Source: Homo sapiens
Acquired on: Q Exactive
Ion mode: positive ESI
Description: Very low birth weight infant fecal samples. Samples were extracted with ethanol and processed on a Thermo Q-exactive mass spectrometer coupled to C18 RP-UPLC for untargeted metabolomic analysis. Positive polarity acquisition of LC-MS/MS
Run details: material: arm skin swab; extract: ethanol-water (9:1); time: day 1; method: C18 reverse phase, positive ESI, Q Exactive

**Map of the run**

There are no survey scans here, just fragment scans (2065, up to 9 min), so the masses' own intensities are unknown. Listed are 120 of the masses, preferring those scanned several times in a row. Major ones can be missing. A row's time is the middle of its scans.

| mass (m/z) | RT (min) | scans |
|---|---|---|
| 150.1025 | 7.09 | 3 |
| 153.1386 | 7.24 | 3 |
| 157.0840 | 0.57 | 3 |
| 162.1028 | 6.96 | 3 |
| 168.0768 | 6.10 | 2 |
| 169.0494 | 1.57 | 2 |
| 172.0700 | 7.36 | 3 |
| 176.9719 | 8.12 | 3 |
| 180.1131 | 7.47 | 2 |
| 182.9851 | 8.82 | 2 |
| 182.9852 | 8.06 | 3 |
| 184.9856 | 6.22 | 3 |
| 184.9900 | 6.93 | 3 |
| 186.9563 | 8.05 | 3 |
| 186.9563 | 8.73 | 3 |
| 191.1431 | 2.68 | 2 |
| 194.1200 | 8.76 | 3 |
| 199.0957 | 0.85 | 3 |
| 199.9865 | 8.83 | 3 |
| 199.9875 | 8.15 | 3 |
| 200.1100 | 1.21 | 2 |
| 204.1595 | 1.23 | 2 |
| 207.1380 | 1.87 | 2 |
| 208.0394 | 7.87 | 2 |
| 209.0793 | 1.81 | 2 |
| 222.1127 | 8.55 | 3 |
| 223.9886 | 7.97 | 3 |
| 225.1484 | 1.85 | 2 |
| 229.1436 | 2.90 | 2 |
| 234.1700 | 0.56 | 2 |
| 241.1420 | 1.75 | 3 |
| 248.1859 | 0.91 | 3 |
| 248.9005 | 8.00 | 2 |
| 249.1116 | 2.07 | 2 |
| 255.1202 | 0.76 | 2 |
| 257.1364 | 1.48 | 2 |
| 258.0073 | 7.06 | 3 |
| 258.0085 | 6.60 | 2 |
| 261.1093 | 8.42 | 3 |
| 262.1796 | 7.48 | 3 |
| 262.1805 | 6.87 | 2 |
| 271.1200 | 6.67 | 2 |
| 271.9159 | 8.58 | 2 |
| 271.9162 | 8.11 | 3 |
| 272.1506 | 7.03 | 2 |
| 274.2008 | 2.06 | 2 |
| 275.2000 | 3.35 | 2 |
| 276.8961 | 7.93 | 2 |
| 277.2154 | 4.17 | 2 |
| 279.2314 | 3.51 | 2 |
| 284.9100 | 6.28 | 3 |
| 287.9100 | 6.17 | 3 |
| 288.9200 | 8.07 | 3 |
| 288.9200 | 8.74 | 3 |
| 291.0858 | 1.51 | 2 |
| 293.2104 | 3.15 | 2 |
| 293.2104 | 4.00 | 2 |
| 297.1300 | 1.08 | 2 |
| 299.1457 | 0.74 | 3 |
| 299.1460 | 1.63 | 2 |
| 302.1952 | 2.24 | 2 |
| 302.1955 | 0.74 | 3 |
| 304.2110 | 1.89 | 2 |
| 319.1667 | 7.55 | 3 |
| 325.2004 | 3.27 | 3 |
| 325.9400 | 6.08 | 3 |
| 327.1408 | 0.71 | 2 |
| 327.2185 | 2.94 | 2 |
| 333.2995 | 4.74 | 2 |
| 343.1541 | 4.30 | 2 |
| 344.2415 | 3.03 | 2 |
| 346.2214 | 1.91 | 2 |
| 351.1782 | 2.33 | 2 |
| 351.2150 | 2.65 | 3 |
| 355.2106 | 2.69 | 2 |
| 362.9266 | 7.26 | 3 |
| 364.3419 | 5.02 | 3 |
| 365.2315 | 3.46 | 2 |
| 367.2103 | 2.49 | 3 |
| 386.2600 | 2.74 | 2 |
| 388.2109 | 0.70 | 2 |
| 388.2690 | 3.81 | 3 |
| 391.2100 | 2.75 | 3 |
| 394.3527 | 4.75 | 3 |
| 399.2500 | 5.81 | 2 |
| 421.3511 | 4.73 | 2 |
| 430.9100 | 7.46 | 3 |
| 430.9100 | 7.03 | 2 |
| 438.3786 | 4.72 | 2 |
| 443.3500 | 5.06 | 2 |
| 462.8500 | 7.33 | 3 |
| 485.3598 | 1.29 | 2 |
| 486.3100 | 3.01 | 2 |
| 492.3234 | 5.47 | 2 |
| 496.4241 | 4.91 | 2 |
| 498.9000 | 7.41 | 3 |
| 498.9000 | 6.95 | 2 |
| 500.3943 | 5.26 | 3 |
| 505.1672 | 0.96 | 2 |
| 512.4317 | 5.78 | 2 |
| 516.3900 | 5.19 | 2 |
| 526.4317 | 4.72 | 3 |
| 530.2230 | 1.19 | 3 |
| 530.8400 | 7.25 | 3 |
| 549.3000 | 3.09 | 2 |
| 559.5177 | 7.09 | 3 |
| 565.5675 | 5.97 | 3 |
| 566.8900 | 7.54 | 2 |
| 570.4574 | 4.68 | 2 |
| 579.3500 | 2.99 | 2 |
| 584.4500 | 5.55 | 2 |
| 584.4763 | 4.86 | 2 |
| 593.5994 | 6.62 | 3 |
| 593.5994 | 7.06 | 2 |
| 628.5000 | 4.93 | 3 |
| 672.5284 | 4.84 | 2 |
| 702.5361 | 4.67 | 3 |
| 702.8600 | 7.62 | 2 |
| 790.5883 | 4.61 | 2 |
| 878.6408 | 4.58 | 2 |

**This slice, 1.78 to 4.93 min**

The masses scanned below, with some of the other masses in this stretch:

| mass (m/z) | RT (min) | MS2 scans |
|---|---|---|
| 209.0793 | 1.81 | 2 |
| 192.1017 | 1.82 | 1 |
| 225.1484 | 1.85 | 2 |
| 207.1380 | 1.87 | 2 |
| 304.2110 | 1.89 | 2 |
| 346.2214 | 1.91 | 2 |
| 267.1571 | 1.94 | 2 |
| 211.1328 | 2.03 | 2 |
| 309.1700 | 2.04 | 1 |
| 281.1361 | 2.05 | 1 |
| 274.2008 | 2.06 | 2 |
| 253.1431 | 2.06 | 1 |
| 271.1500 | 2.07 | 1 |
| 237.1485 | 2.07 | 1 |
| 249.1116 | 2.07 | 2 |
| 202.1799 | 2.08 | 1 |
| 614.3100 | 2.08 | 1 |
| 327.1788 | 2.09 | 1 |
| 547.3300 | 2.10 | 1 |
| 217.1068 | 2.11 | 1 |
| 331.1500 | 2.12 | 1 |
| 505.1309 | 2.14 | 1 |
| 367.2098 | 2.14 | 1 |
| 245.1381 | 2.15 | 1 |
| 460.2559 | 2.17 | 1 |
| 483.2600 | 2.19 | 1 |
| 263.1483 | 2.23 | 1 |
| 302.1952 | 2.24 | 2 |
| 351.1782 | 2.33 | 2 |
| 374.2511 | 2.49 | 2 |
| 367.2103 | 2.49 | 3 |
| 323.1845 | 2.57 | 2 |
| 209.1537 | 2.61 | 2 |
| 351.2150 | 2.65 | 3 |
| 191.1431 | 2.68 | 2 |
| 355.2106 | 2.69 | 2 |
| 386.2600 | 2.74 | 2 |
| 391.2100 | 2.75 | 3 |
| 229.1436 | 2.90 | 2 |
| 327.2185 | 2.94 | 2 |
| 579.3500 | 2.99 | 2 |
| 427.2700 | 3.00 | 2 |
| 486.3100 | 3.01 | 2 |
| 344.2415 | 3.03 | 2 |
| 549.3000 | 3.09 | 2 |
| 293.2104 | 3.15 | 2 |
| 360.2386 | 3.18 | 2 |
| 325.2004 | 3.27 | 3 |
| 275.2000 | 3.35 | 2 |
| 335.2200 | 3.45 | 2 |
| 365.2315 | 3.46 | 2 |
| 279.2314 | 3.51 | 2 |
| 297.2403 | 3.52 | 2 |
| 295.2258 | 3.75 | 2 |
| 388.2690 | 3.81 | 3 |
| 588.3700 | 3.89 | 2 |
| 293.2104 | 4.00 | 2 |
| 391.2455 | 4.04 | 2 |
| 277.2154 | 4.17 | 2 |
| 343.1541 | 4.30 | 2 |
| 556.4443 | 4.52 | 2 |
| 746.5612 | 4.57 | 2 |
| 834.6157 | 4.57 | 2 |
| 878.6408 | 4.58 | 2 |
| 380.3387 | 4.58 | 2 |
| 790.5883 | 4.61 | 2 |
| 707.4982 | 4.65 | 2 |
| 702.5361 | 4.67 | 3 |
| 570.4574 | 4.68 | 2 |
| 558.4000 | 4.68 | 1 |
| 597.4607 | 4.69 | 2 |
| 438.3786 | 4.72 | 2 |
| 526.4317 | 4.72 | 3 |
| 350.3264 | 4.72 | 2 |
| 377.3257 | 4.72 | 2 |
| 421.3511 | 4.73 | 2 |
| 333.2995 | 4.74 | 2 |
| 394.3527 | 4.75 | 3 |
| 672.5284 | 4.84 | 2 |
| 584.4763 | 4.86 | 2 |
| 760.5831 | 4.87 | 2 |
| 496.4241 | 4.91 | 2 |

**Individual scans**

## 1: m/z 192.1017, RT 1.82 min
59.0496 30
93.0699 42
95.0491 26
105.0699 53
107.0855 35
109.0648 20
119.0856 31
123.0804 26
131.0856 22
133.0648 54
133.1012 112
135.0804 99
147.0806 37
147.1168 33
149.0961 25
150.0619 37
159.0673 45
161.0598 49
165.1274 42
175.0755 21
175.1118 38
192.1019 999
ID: The ion is C11H14NO2+. Confidence 1.00.
Fragment ions: 59.0496 = C3H7O+; 93.0699 = C7H9+ (loss of C4H5NO2); 95.0491 = C6H7O+ (loss of C5H7NO); 105.0699 = C8H9+ (loss of C3H5NO2); 107.0855 = C8H11+ (loss of C3H3NO2); 109.0648 = C7H9O+ (loss of C4H5NO); 119.0856 = C9H11+ (loss of C2H3NO2); 131.0856 = C10H11+ (loss of CH3NO2); 133.0648 = C9H9O+ (loss of C2H5NO); 133.1012 = C10H13+ (loss of CHNO2); 135.0804 = C9H11O+ (loss of C2H3NO); 147.0806 = C10H11O+ (loss of CH3NO); 149.0961 = C10H13O+ (loss of HNCO); 159.0673 = C10H9NO+•; 161.0598 = C10H9O2+ (loss of CH5N); 175.0755 = C11H11O2+ (loss of NH3); 192.1019 = C11H14NO2+ precursor

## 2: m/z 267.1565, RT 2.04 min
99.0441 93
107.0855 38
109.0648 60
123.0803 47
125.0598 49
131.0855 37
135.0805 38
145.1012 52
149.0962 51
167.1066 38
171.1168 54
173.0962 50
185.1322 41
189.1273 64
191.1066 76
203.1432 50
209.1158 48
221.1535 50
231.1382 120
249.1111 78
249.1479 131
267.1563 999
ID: Tentative composition C13H24NaO4+. A better scan would help confirm this. Confidence 0.81.
Fragment ions: 99.0441 = C5H7O2+; 107.0855 = C8H11+; 109.0648 = C7H9O+; 125.0598 = C7H9O2+; 131.0855 = C10H11+; 135.0805 = C9H11O+; 145.1012 = C11H13+; 149.0962 = C10H13O+; 167.1066 = C10H15O2+; 171.1168 = C13H15+; 189.1273 = C13H17O+; 249.1479 = C13H22NaO3+ (loss of H2O); 267.1563 = C13H24NaO4+ precursor

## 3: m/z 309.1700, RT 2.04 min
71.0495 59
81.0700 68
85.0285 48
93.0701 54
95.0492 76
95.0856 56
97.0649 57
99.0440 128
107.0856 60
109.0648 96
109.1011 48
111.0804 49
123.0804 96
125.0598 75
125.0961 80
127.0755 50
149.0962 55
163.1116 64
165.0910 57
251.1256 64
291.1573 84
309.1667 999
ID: Neutral losses: C6H10O4 to 163.1116. Low-mass fragments fit 109.1011 C8H13+, 107.0856 C8H11+, 95.0856 C7H11+, 93.0701 C7H9+, 85.0285 C4H5O2+, 81.0700 C6H9+.

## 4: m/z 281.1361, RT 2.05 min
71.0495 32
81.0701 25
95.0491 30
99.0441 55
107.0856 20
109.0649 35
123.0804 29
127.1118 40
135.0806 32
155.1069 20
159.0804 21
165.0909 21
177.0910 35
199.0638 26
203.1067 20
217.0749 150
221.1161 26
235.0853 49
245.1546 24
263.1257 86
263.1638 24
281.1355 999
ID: Ion C13H22NaO5+, likely [M+Na]+ of C13H22O5; structure open. Confidence 0.77.
Fragment ions: 71.0495 = C4H7O+; 81.0701 = C6H9+; 95.0491 = C6H7O+; 99.0441 = C5H7O2+; 107.0856 = C8H11+; 109.0649 = C7H9O+; 127.1118 = C8H15O+; 135.0806 = C9H11O+; 155.1069 = C9H15O2+; 159.0804 = C11H11O+; 165.0909 = C10H13O2+; 177.0910 = C11H13O2+; 203.1067 = C13H15O2+; 221.1161 = C11H18NaO3+ (loss of C2H4O2); 263.1257 = C13H20NaO4+ (loss of H2O); 281.1355 = C13H22NaO5+ precursor

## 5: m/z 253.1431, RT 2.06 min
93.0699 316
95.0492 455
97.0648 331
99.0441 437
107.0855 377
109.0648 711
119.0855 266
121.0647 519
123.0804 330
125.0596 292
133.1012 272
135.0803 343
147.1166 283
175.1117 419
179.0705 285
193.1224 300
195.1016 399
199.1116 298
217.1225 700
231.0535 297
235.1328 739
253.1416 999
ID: The ion is C14H21O4+. A better scan would help confirm this. Confidence 0.95.
Fragment ions: 93.0699 = C7H9+; 95.0492 = C6H7O+; 97.0648 = C6H9O+; 99.0441 = C5H7O2+; 107.0855 = C8H11+; 109.0648 = C7H9O+; 119.0855 = C9H11+; 121.0647 = C8H9O+; 125.0596 = C7H9O2+; 133.1012 = C10H13+; 135.0803 = C9H11O+; 147.1166 = C11H15+; 175.1117 = C12H15O+ (loss of C2H6O3); 179.0705 = C10H11O3+ (loss of C4H10O); 193.1224 = C12H17O2+ (loss of C2H4O2); 195.1016 = C11H15O3+ (loss of C3H6O); 199.1116 = C14H15O+ (loss of 3 H2O); 217.1225 = C14H17O2+ (loss of 2 H2O); 235.1328 = C14H19O3+ (loss of H2O); 253.1416 = C14H21O4+ precursor

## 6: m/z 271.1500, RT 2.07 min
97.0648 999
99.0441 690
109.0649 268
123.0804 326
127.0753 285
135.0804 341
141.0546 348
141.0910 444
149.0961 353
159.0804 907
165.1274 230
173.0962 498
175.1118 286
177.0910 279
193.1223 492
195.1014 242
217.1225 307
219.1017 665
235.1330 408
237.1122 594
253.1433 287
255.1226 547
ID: No confident match or formula.

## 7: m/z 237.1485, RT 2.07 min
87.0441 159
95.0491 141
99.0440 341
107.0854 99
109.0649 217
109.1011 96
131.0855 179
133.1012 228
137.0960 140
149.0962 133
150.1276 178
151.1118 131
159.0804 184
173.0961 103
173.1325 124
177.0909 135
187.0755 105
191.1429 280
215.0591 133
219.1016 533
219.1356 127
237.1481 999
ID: The ion is C14H21O3+. Confidence 0.99.
Fragment ions: 87.0441 = C4H7O2+; 95.0491 = C6H7O+; 99.0440 = C5H7O2+; 107.0854 = C8H11+; 109.0649 = C7H9O+; 109.1011 = C8H13+; 131.0855 = C10H11+; 133.1012 = C10H13+; 137.0960 = C9H13O+; 149.0962 = C10H13O+ (loss of C4H8O2); 151.1118 = C10H15O+ (loss of C4H6O2); 159.0804 = C11H11O+; 173.0961 = C12H13O+; 173.1325 = C13H17+ (loss of CH2O2 + H2O); 177.0909 = C11H13O2+ (loss of C3H8O); 191.1429 = C13H19O+ (loss of CH2O2); 237.1481 = C14H21O3+ precursor

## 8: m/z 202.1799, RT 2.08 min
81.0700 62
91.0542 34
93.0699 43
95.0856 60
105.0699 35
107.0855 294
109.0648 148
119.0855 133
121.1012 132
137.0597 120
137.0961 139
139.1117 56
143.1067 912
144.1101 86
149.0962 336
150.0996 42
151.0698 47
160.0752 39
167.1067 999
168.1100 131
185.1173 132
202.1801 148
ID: The ion is C11H24NO2+. Some main peaks are unassigned, so the spectrum may be mixed.

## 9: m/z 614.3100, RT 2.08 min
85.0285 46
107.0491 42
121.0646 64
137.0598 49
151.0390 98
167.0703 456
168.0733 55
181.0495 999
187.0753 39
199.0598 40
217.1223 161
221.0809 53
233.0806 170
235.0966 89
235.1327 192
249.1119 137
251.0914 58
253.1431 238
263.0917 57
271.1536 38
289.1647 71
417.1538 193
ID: Tentative formulas, best first: C30H49NO10P+ 0.19.

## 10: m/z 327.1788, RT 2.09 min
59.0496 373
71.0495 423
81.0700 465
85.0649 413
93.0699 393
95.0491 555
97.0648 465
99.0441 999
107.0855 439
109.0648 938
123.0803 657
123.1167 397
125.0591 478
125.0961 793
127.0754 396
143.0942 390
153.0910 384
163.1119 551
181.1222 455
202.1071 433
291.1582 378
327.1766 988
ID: The ion is C15H28NaO6+. Another ion of the same compound would help confirm this. Confidence 0.91.
Fragment ions: 59.0496 = C3H7O+; 71.0495 = C4H7O+; 81.0700 = C6H9+; 85.0649 = C5H9O+; 93.0699 = C7H9+; 95.0491 = C6H7O+; 97.0648 = C6H9O+; 99.0441 = C5H7O2+; 107.0855 = C8H11+; 109.0648 = C7H9O+; 123.1167 = C9H15+; 125.0591 = C7H9O2+; 127.0754 = C7H11O2+; 153.0910 = C9H13O2+; 163.1119 = C11H15O+; 181.1222 = C11H17O2+; 327.1766 = C15H28NaO6+ precursor

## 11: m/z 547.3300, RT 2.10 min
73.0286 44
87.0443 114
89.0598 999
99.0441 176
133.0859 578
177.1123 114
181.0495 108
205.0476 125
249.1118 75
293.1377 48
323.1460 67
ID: Likely dodecaethylene glycol, OCCOCCOCCOCCOCCOCCOCCOCCOCCOCCOCCOCCO (C24H50O13, [M+H]+). Confidence 0.80. Likely class: Organooxygen compounds.
Fragment ions: 73.0286 = C3H5O2+; 87.0443 = C4H7O2+; 89.0598 = C4H9O2+; 99.0441 = C5H7O2+; 133.0859 = C6H13O3+; 177.1123 = C8H17O4+; 181.0495 = C9H9O4+; 249.1118 = C14H17O4+; 293.1377 = C16H21O5+
Possible structures for C24H50O13 [M+H]+ (probability): dodecaethylene glycol, OCCOCCOCCOCCOCCOCCOCCOCCOCCOCCOCCOCCO 80%; something else 20%

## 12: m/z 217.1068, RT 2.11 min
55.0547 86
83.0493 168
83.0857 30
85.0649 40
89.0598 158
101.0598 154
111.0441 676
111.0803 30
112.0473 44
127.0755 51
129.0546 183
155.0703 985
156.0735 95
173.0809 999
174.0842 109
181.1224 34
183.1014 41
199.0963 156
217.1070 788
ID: [M+H]+ of C10H16O5; best candidate, uncertain: Lactone G (AA-DEG), O=C1CCCCC(=O)OCCOCCO1. Confidence 0.62.
Fragment ions: 55.0547 = C4H7+; 83.0493 = C5H7O+; 85.0649 = C5H9O+; 89.0598 = C4H9O2+; 101.0598 = C5H9O2+; 111.0441 = C6H7O2+; 127.0755 = C7H11O2+ (loss of C3H6O3); 129.0546 = C6H9O3+ (loss of C4H8O2); 155.0703 = C8H11O3+ (loss of C2H6O2); 173.0809 = C8H13O4+ (loss of C2H4O); 199.0963 = C10H15O4+ (loss of H2O); 217.1070 = C10H17O5+ precursor
Possible structures for C10H16O5 [M+H]+ (probability): Lactone G (AA-DEG), O=C1CCCCC(=O)OCCOCCO1 62%; something else 38%

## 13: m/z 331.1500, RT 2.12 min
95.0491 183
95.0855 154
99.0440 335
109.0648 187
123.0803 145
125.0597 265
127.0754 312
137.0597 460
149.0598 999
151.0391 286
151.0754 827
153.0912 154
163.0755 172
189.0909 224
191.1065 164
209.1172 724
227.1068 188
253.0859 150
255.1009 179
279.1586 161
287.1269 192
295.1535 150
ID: Low-mass fragments fit 95.0855 C7H11+.

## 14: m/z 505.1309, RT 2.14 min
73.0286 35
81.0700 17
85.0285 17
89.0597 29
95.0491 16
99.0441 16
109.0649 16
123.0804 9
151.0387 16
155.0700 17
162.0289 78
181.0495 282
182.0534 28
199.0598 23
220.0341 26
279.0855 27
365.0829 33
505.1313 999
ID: Tentatively 4-Hydroxy-2-methoxyphenol 1-O-(6-O-syringoyl)glucoside, COc1cc(O)ccc1OC1OC(COC(=O)c2cc(OC)c(O)c(OC)c2)C(O)C(O)C1O or a related isomer (C22H26O12, [M+Na]+). Confidence 0.51. Likely class: Tannins.
Fragment ions: 73.0286 = C3H5O2+; 81.0700 = C6H9+; 85.0285 = C4H5O2+; 89.0597 = C4H9O2+; 95.0491 = C6H7O+; 99.0441 = C5H7O2+; 109.0649 = C7H9O+; 151.0387 = C8H7O3+; 155.0700 = C8H11O3+; 162.0289 = C7H7NaO3+•; 181.0495 = C9H9O4+; 199.0598 = C9H11O5+; 365.0829 = C15H18NaO9+; 505.1313 = C22H26NaO12+ precursor
Possible structures for C22H26O12 [M+Na]+ (probability): 4-Hydroxy-2-methoxyphenol 1-O-(6-O-syringoyl)glucoside, COc1cc(O)ccc1OC1OC(COC(=O)c2cc(OC)c(O)c(OC)c2)C(O)C(O)C1O 10%; COc1cc(OC2OC(COC(=O)c3cc(OC)c(O)c(OC)c3)C(O)C(O)C2O)ccc1O 8%; something else 82%

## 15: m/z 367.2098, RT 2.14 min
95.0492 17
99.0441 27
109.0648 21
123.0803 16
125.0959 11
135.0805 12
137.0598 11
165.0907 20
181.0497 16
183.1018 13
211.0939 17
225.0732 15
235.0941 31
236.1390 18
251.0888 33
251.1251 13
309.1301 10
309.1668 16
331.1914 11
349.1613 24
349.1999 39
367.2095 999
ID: Ion C20H31O6+, likely [M+H]+ of C20H30O6; structure open. A better scan would help confirm this. Confidence 0.75.
Fragment ions: 95.0492 = C6H7O+; 99.0441 = C5H7O2+; 109.0648 = C7H9O+; 135.0805 = C9H11O+; 137.0598 = C8H9O2+; 165.0907 = C10H13O2+; 181.0497 = C9H9O4+; 183.1018 = C10H15O3+; 331.1914 = C20H27O4+ (loss of 2 H2O); 349.1999 = C20H29O5+ (loss of H2O); 367.2095 = C20H31O6+ precursor

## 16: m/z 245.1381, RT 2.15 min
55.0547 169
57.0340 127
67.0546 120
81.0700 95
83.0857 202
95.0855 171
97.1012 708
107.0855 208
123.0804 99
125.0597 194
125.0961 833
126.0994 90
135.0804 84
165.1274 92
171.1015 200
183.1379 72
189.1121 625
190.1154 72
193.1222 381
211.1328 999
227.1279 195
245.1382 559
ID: The ion is C12H21O5+. Confidence 1.00.
Fragment ions: 55.0547 = C4H7+; 57.0340 = C3H5O+; 67.0546 = C5H7+; 81.0700 = C6H9+; 83.0857 = C6H11+; 95.0855 = C7H11+; 97.1012 = C7H13+; 107.0855 = C8H11+; 125.0597 = C7H9O2+; 135.0804 = C9H11O+; 165.1274 = C11H17O+ (loss of CH4O4); 171.1015 = C9H15O3+ (loss of C3H6O2); 183.1379 = C11H19O2+ (loss of CH2O3); 189.1121 = C9H17O4+ (loss of C3H4O); 227.1279 = C12H19O4+ (loss of H2O); 245.1382 = C12H21O5+ precursor

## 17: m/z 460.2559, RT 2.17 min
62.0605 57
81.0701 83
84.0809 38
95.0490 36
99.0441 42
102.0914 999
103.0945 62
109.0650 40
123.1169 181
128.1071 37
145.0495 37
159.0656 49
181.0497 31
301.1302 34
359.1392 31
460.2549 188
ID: Low-mass fragments fit 123.1169 C9H15+, 81.0701 C6H9+, 62.0605 C2H8NO+. Tentative formulas, best first: C22H38NO9+ 0.17.

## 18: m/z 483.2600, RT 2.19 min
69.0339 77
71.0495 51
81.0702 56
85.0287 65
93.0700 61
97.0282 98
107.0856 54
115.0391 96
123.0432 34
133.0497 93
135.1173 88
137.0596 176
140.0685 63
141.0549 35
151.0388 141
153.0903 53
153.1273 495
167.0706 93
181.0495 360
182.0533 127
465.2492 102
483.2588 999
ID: Tentative composition C21H40NO11+. What was isolated is the M+1 isotope of that ion. Confidence 0.66.

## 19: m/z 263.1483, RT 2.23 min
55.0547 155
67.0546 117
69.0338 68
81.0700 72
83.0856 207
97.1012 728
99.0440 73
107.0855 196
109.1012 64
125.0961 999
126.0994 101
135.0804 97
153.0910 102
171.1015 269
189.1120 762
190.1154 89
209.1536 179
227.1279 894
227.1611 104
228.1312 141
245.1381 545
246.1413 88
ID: Tentative: MG 9:1;O2 (C12H22O6, [M+H]+). The places of the oxygens and of any double bond are not determined.
Fragment ions: 55.0547 = C4H7+; 67.0546 = C5H7+; 69.0338 = C4H5O+; 81.0700 = C6H9+; 83.0856 = C6H11+; 97.1012 = C7H13+; 107.0855 = C8H11+; 109.1012 = C8H13+; 135.0804 = C9H11O+; 153.0910 = C9H13O2+; 171.1015 = C9H15O3+ (loss of C3H8O3); 189.1120 = C9H17O4+ (loss of C3H6O2); 227.1279 = C12H19O4+ (loss of 2 H2O); 245.1381 = C12H21O5+ (loss of H2O)

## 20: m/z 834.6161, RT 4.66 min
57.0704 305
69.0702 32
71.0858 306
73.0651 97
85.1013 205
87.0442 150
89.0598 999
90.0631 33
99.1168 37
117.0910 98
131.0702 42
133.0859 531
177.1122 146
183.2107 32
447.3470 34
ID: Ion C41H88NO15+, likely [M+NH4]+ of C41H84O15; structure open. Confidence 0.83. Likely class: Organooxygen compounds.
Fragment ions: 57.0704 = C4H9+; 71.0858 = C5H11+; 73.0651 = C4H9O+; 85.1013 = C6H13+; 87.0442 = C4H7O2+; 89.0598 = C4H9O2+; 117.0910 = C6H13O2+; 131.0702 = C6H11O3+; 133.0859 = C6H13O3+; 177.1122 = C8H17O4+
Possible structures for C41H84O15 [M+NH4]+ (probability): CCCCCCCCCCCCCOCCOCCOCCOCCOCCOCCOCCOCCOCCOCCOCCOCCOCCOCCO 28%; CC(C)CCCCCCCCCCOCCOCCOCCOCCOCCOCCOCCOCCOCCOCCOCCOCCOCCOCCO 6%; something else 66%

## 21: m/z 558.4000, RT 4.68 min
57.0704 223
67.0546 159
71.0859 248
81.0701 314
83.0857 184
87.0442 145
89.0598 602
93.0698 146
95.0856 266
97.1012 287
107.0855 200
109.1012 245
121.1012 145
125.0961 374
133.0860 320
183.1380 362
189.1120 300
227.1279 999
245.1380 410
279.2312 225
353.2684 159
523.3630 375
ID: Tentative composition C30H56NO8+.
Fragment ions: 57.0704 = C4H9+; 67.0546 = C5H7+; 71.0859 = C5H11+; 81.0701 = C6H9+; 83.0857 = C6H11+; 87.0442 = C4H7O2+; 93.0698 = C7H9+; 95.0856 = C7H11+; 97.1012 = C7H13+; 107.0855 = C8H11+; 109.1012 = C8H13+; 183.1380 = C11H19O2+; 189.1120 = C9H17O4+; 227.1279 = C12H19O4+; 245.1380 = C12H21O5+; 279.2312 = C18H31O2+; 353.2684 = C21H37O4+; 523.3630 = C30H51O7+ (loss of H2O + NH3)

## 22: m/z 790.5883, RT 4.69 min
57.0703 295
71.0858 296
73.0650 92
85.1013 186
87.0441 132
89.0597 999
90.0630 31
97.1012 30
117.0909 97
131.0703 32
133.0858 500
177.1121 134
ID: Ion C39H84NO14+, likely [M+NH4]+ of C39H80O14; structure open. Confidence 0.90. Likely class: Organooxygen compounds.
Fragment ions: 57.0703 = C4H9+; 71.0858 = C5H11+; 73.0650 = C4H9O+; 85.1013 = C6H13+; 87.0441 = C4H7O2+; 89.0597 = C4H9O2+; 117.0909 = C6H13O2+; 133.0858 = C6H13O3+; 177.1121 = C8H17O4+
Possible structures for C39H80O14 [M+NH4]+ (probability): CCCCCCCCCCCCCOCCOCCOCCOCCOCCOCCOCCOCCOCCOCCOCCOCCOCCO 26%; CC(C)CCCCCCCCCCOCCOCCOCCOCCOCCOCCOCCOCCOCCOCCOCCOCCOCCO 5%; something else 69%

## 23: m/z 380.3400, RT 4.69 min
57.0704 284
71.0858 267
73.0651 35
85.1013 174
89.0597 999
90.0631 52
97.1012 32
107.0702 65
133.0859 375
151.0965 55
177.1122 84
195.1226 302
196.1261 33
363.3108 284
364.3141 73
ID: [M+NH4]+ of C20H42O5; probably 3,6,9,12-Tetraoxatetracosan-1-ol, CCCCCCCCCCCCOCCOCCOCCOCCO or a near isomer. Confidence 0.75. Likely class: Organooxygen compounds.
Fragment ions: 57.0704 = C4H9+; 71.0858 = C5H11+; 85.1013 = C6H13+; 107.0702 = C4H11O3+; 151.0965 = C6H15O4+; 195.1226 = C8H19O5+; 363.3108 = C20H43O5+ (loss of NH3)

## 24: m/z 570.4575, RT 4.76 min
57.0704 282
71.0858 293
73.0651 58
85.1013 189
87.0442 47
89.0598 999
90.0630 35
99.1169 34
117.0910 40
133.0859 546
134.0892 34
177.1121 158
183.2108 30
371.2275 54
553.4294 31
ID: Tentatively CCCCCCCCCCCCCOCCOCCOCCOCCOCCOCCOCCOCCO or a related isomer (C29H60O9, [M+NH4]+). Confidence 0.52. Likely class: Organooxygen compounds.
Fragment ions: 57.0704 = C4H9+; 71.0858 = C5H11+; 73.0651 = C4H9O+; 85.1013 = C6H13+; 87.0442 = C4H7O2+; 89.0598 = C4H9O2+; 117.0910 = C6H13O2+; 133.0859 = C6H13O3+; 177.1121 = C8H17O4+; 371.2275 = C16H35O9+
Possible structures for C29H60O9 [M+NH4]+ (probability): CCCCCCCCCCCCCOCCOCCOCCOCCOCCOCCOCCOCCO 41%; CC(C)CCCCCCCCCCOCCOCCOCCOCCOCCOCCOCCOCCO 10%; something else 49%

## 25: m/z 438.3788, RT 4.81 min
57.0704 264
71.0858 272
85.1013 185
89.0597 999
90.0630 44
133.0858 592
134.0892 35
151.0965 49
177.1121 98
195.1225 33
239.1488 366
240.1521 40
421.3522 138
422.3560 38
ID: Ion C23H52NO6+, likely [M+NH4]+ of C23H48O6; structure open. Confidence 0.90. Likely class: Organooxygen compounds.
Fragment ions: 57.0704 = C4H9+; 71.0858 = C5H11+; 85.1013 = C6H13+; 151.0965 = C6H15O4+; 239.1488 = C10H23O6+; 421.3522 = C23H49O6+ (loss of NH3)

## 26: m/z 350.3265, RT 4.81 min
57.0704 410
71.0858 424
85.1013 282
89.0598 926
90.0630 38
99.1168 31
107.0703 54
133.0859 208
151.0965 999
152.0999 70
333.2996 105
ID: Tentatively 2-[2-(2-tridecoxyethoxy)ethoxy]ethanol, CCCCCCCCCCCCCOCCOCCOCCO or a related isomer (C19H40O4, [M+NH4]+). Confidence 0.59. Likely class: Organooxygen compounds.
Fragment ions: 57.0704 = C4H9+; 71.0858 = C5H11+; 85.1013 = C6H13+; 107.0703 = C4H11O3+; 151.0965 = C6H15O4+; 333.2996 = C19H41O4+ (loss of NH3)

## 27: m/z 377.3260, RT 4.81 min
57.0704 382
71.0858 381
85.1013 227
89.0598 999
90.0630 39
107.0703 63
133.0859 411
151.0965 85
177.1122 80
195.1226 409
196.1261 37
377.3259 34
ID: Tentatively 2-[2-[2-(2-tridecoxyethoxy)ethoxy]ethoxy]ethanol, CCCCCCCCCCCCCOCCOCCOCCOCCO or a related isomer (C21H44O5, [M+H]+). Confidence 0.58.
Fragment ions: 57.0704 = C4H9+; 71.0858 = C5H11+; 85.1013 = C6H13+; 107.0703 = C4H11O3+; 151.0965 = C6H15O4+; 195.1226 = C8H19O5+; 377.3259 = C21H45O5+ precursor

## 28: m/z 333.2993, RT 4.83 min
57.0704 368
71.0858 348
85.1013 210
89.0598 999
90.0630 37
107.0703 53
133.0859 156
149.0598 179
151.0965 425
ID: Comes out with scan 26, and together they fit one molecule, C19H40O4, as [M+NH4]+ there and [M+H]+ here. Tentatively 2-[2-(2-tridecoxyethoxy)ethoxy]ethanol, CCCCCCCCCCCCCOCCOCCOCCO or a related isomer (C19H40O4, [M+H]+). Confidence 0.65. Likely class: Organooxygen compounds.
Fragment ions: 57.0704 = C4H9+; 71.0858 = C5H11+; 85.1013 = C6H13+; 107.0703 = C4H11O3+; 151.0965 = C6H15O4+

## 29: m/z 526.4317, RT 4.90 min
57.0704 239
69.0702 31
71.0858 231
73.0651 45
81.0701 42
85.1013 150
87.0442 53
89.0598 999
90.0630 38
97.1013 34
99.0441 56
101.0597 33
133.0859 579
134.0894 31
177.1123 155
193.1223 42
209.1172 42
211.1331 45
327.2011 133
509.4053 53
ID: Tentatively CCCCCCCCCCCCCOCCOCCOCCOCCOCCOCCOCCO or a related isomer (C27H56O8, [M+NH4]+). Confidence 0.67.
Fragment ions: 57.0704 = C4H9+; 71.0858 = C5H11+; 73.0651 = C4H9O+; 81.0701 = C6H9+; 85.1013 = C6H13+; 87.0442 = C4H7O2+; 99.0441 = C5H7O2+; 193.1223 = C12H17O2+; 209.1172 = C12H17O3+; 211.1331 = C12H19O3+; 327.2011 = C14H31O8+; 509.4053 = C27H57O8+ (loss of NH3)

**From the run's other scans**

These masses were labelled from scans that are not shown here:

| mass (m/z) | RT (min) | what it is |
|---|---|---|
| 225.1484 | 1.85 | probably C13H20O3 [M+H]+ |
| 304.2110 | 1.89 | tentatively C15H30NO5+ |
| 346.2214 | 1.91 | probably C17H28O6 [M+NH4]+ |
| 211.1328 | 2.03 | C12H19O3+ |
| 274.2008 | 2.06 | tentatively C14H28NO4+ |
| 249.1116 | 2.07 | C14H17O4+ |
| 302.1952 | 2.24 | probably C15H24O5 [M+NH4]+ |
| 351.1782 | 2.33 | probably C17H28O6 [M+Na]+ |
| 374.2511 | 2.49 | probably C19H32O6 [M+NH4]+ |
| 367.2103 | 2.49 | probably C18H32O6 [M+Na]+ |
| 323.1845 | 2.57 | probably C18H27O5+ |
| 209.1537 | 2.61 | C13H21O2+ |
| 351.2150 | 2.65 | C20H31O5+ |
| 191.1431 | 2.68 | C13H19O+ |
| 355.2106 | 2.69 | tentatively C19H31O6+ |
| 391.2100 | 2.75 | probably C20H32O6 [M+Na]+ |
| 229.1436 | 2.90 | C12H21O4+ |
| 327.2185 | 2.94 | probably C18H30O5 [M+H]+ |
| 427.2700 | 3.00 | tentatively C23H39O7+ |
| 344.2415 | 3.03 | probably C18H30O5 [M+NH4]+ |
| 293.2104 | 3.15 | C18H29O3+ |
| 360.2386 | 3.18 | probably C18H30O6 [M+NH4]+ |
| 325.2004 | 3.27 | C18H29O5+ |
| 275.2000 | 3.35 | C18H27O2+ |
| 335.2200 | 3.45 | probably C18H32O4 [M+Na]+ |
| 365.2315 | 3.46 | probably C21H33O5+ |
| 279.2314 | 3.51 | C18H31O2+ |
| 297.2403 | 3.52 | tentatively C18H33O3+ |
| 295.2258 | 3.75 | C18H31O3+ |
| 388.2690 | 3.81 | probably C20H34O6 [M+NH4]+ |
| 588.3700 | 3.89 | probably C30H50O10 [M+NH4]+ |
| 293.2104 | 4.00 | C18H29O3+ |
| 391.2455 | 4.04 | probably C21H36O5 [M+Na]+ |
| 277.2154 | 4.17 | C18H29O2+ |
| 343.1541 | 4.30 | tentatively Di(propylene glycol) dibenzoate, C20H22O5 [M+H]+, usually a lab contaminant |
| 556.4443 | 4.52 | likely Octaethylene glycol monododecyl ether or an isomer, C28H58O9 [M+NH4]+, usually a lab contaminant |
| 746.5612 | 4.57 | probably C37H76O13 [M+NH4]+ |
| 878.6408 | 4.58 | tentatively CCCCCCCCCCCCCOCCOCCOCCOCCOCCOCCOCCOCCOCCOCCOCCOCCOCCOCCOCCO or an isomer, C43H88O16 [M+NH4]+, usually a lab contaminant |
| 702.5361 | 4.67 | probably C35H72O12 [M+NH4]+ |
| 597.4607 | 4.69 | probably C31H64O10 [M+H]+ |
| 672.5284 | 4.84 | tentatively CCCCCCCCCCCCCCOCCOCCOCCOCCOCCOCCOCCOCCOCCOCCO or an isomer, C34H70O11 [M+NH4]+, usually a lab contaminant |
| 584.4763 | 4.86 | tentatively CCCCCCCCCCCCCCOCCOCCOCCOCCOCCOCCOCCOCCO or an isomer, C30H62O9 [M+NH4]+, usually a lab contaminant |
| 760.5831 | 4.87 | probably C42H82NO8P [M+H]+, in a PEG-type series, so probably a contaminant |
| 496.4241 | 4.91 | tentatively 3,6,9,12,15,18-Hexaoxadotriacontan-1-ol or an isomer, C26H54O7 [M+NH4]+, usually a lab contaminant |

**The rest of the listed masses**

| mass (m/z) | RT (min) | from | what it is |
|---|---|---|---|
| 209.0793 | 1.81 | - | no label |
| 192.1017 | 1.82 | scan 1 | C11H14NO2+ |
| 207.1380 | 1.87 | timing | probably [M+H-H2O]+ of the molecule that gives 225.1484 (C13H20O3) |
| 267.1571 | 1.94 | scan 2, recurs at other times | tentatively C13H24NaO4+ (perhaps background, or a peak's tail) |
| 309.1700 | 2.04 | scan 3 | no label |
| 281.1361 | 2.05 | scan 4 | probably C13H22O5 [M+Na]+ |
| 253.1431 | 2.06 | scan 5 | probably C14H21O4+ |
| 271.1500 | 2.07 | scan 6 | no label |
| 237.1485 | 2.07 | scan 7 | C14H21O3+ |
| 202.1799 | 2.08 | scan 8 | probably C11H24NO2+ (the spectrum may be mixed) |
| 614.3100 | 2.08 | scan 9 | no label |
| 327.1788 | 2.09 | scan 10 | probably C15H28NaO6+ |
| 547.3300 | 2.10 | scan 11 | likely dodecaethylene glycol, C24H50O13 [M+H]+, usually a lab contaminant |
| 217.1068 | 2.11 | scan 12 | tentatively Lactone G (AA-DEG), C10H16O5 [M+H]+, usually a lab contaminant |
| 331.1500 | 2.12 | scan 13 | no label |
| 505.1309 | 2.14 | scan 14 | tentatively 4-Hydroxy-2-methoxyphenol 1-O-(6-O-syringoyl)glucoside or an isomer, C22H26O12 [M+Na]+ |
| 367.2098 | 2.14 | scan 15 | probably C20H30O6 [M+H]+ |
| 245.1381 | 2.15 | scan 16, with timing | probably [M+H-H2O]+ of the molecule that gives 263.1483 (tentatively MG 9:1;O2 or an isomer) |
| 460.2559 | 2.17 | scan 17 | no label |
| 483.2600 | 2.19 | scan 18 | perhaps an isotope peak of C21H40NO11+ |
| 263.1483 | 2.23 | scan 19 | tentatively MG 9:1;O2 or an isomer, C12H22O6 [M+H]+ |
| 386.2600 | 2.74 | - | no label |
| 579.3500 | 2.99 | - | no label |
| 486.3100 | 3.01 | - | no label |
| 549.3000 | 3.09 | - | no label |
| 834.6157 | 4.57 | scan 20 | probably C41H84O15 [M+NH4]+ |
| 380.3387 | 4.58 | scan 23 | likely 3,6,9,12-Tetraoxatetracosan-1-ol or an isomer, C20H42O5 [M+NH4]+, usually a lab contaminant |
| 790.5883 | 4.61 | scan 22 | probably C39H80O14 [M+NH4]+ |
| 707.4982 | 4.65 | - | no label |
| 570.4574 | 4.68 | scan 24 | tentatively CCCCCCCCCCCCCOCCOCCOCCOCCOCCOCCOCCOCCO or an isomer, C29H60O9 [M+NH4]+, usually a lab contaminant |
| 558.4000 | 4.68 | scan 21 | tentatively C30H56NO8+ |
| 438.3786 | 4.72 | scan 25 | probably C23H48O6 [M+NH4]+, in a PEG-type series, so probably a contaminant |
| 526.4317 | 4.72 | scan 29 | tentatively CCCCCCCCCCCCCOCCOCCOCCOCCOCCOCCOCCO or an isomer, C27H56O8 [M+NH4]+, usually a lab contaminant |
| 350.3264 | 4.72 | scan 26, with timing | probably [M+NH4]+ of the molecule that gives 333.2995 (tentatively 2-[2-(2-tridecoxyethoxy)ethoxy]ethanol or an isomer), usually a lab contaminant |
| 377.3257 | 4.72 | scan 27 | tentatively 2-[2-[2-(2-tridecoxyethoxy)ethoxy]ethoxy]ethanol or an isomer, C21H44O5 [M+H]+, usually a lab contaminant |
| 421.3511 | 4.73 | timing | probably [M+H]+ of the molecule that gives 438.3786 (C23H48O6), in a PEG-type series, so probably a contaminant |
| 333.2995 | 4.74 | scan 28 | tentatively 2-[2-(2-tridecoxyethoxy)ethoxy]ethanol or an isomer, C19H40O4 [M+H]+, usually a lab contaminant |
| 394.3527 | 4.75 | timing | probably [M+NH4]+ of the molecule that gives 377.3257 (C21H44O5), usually a lab contaminant |

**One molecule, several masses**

- At 1.85 min, 2 masses probably come from one molecule, C13H20O3: 225.1484 [M+H]+ and 207.1380 [M+H-H2O]+.
- At 2.23 min, 2 masses probably come from one molecule, tentatively MG 9:1;O2 or an isomer (C12H22O6): 263.1483 [M+H]+ and 245.1381 [M+H-H2O]+.
- At 4.72 min, 2 masses probably come from one molecule, C23H48O6, in a PEG-type series, so probably a contaminant: 438.3786 [M+NH4]+ and 421.3511 [M+H]+.
- At 4.72 min, 2 masses probably come from one molecule, tentatively 2-[2-[2-(2-tridecoxyethoxy)ethoxy]ethoxy]ethanol or an isomer (C21H44O5), usually a lab contaminant: 377.3257 [M+H]+ and 394.3527 [M+NH4]+.
- At 4.74 min, 2 masses probably come from one molecule, tentatively 2-[2-(2-tridecoxyethoxy)ethoxy]ethanol or an isomer (C19H40O4), usually a lab contaminant: 333.2995 [M+H]+ and 350.3264 [M+NH4]+.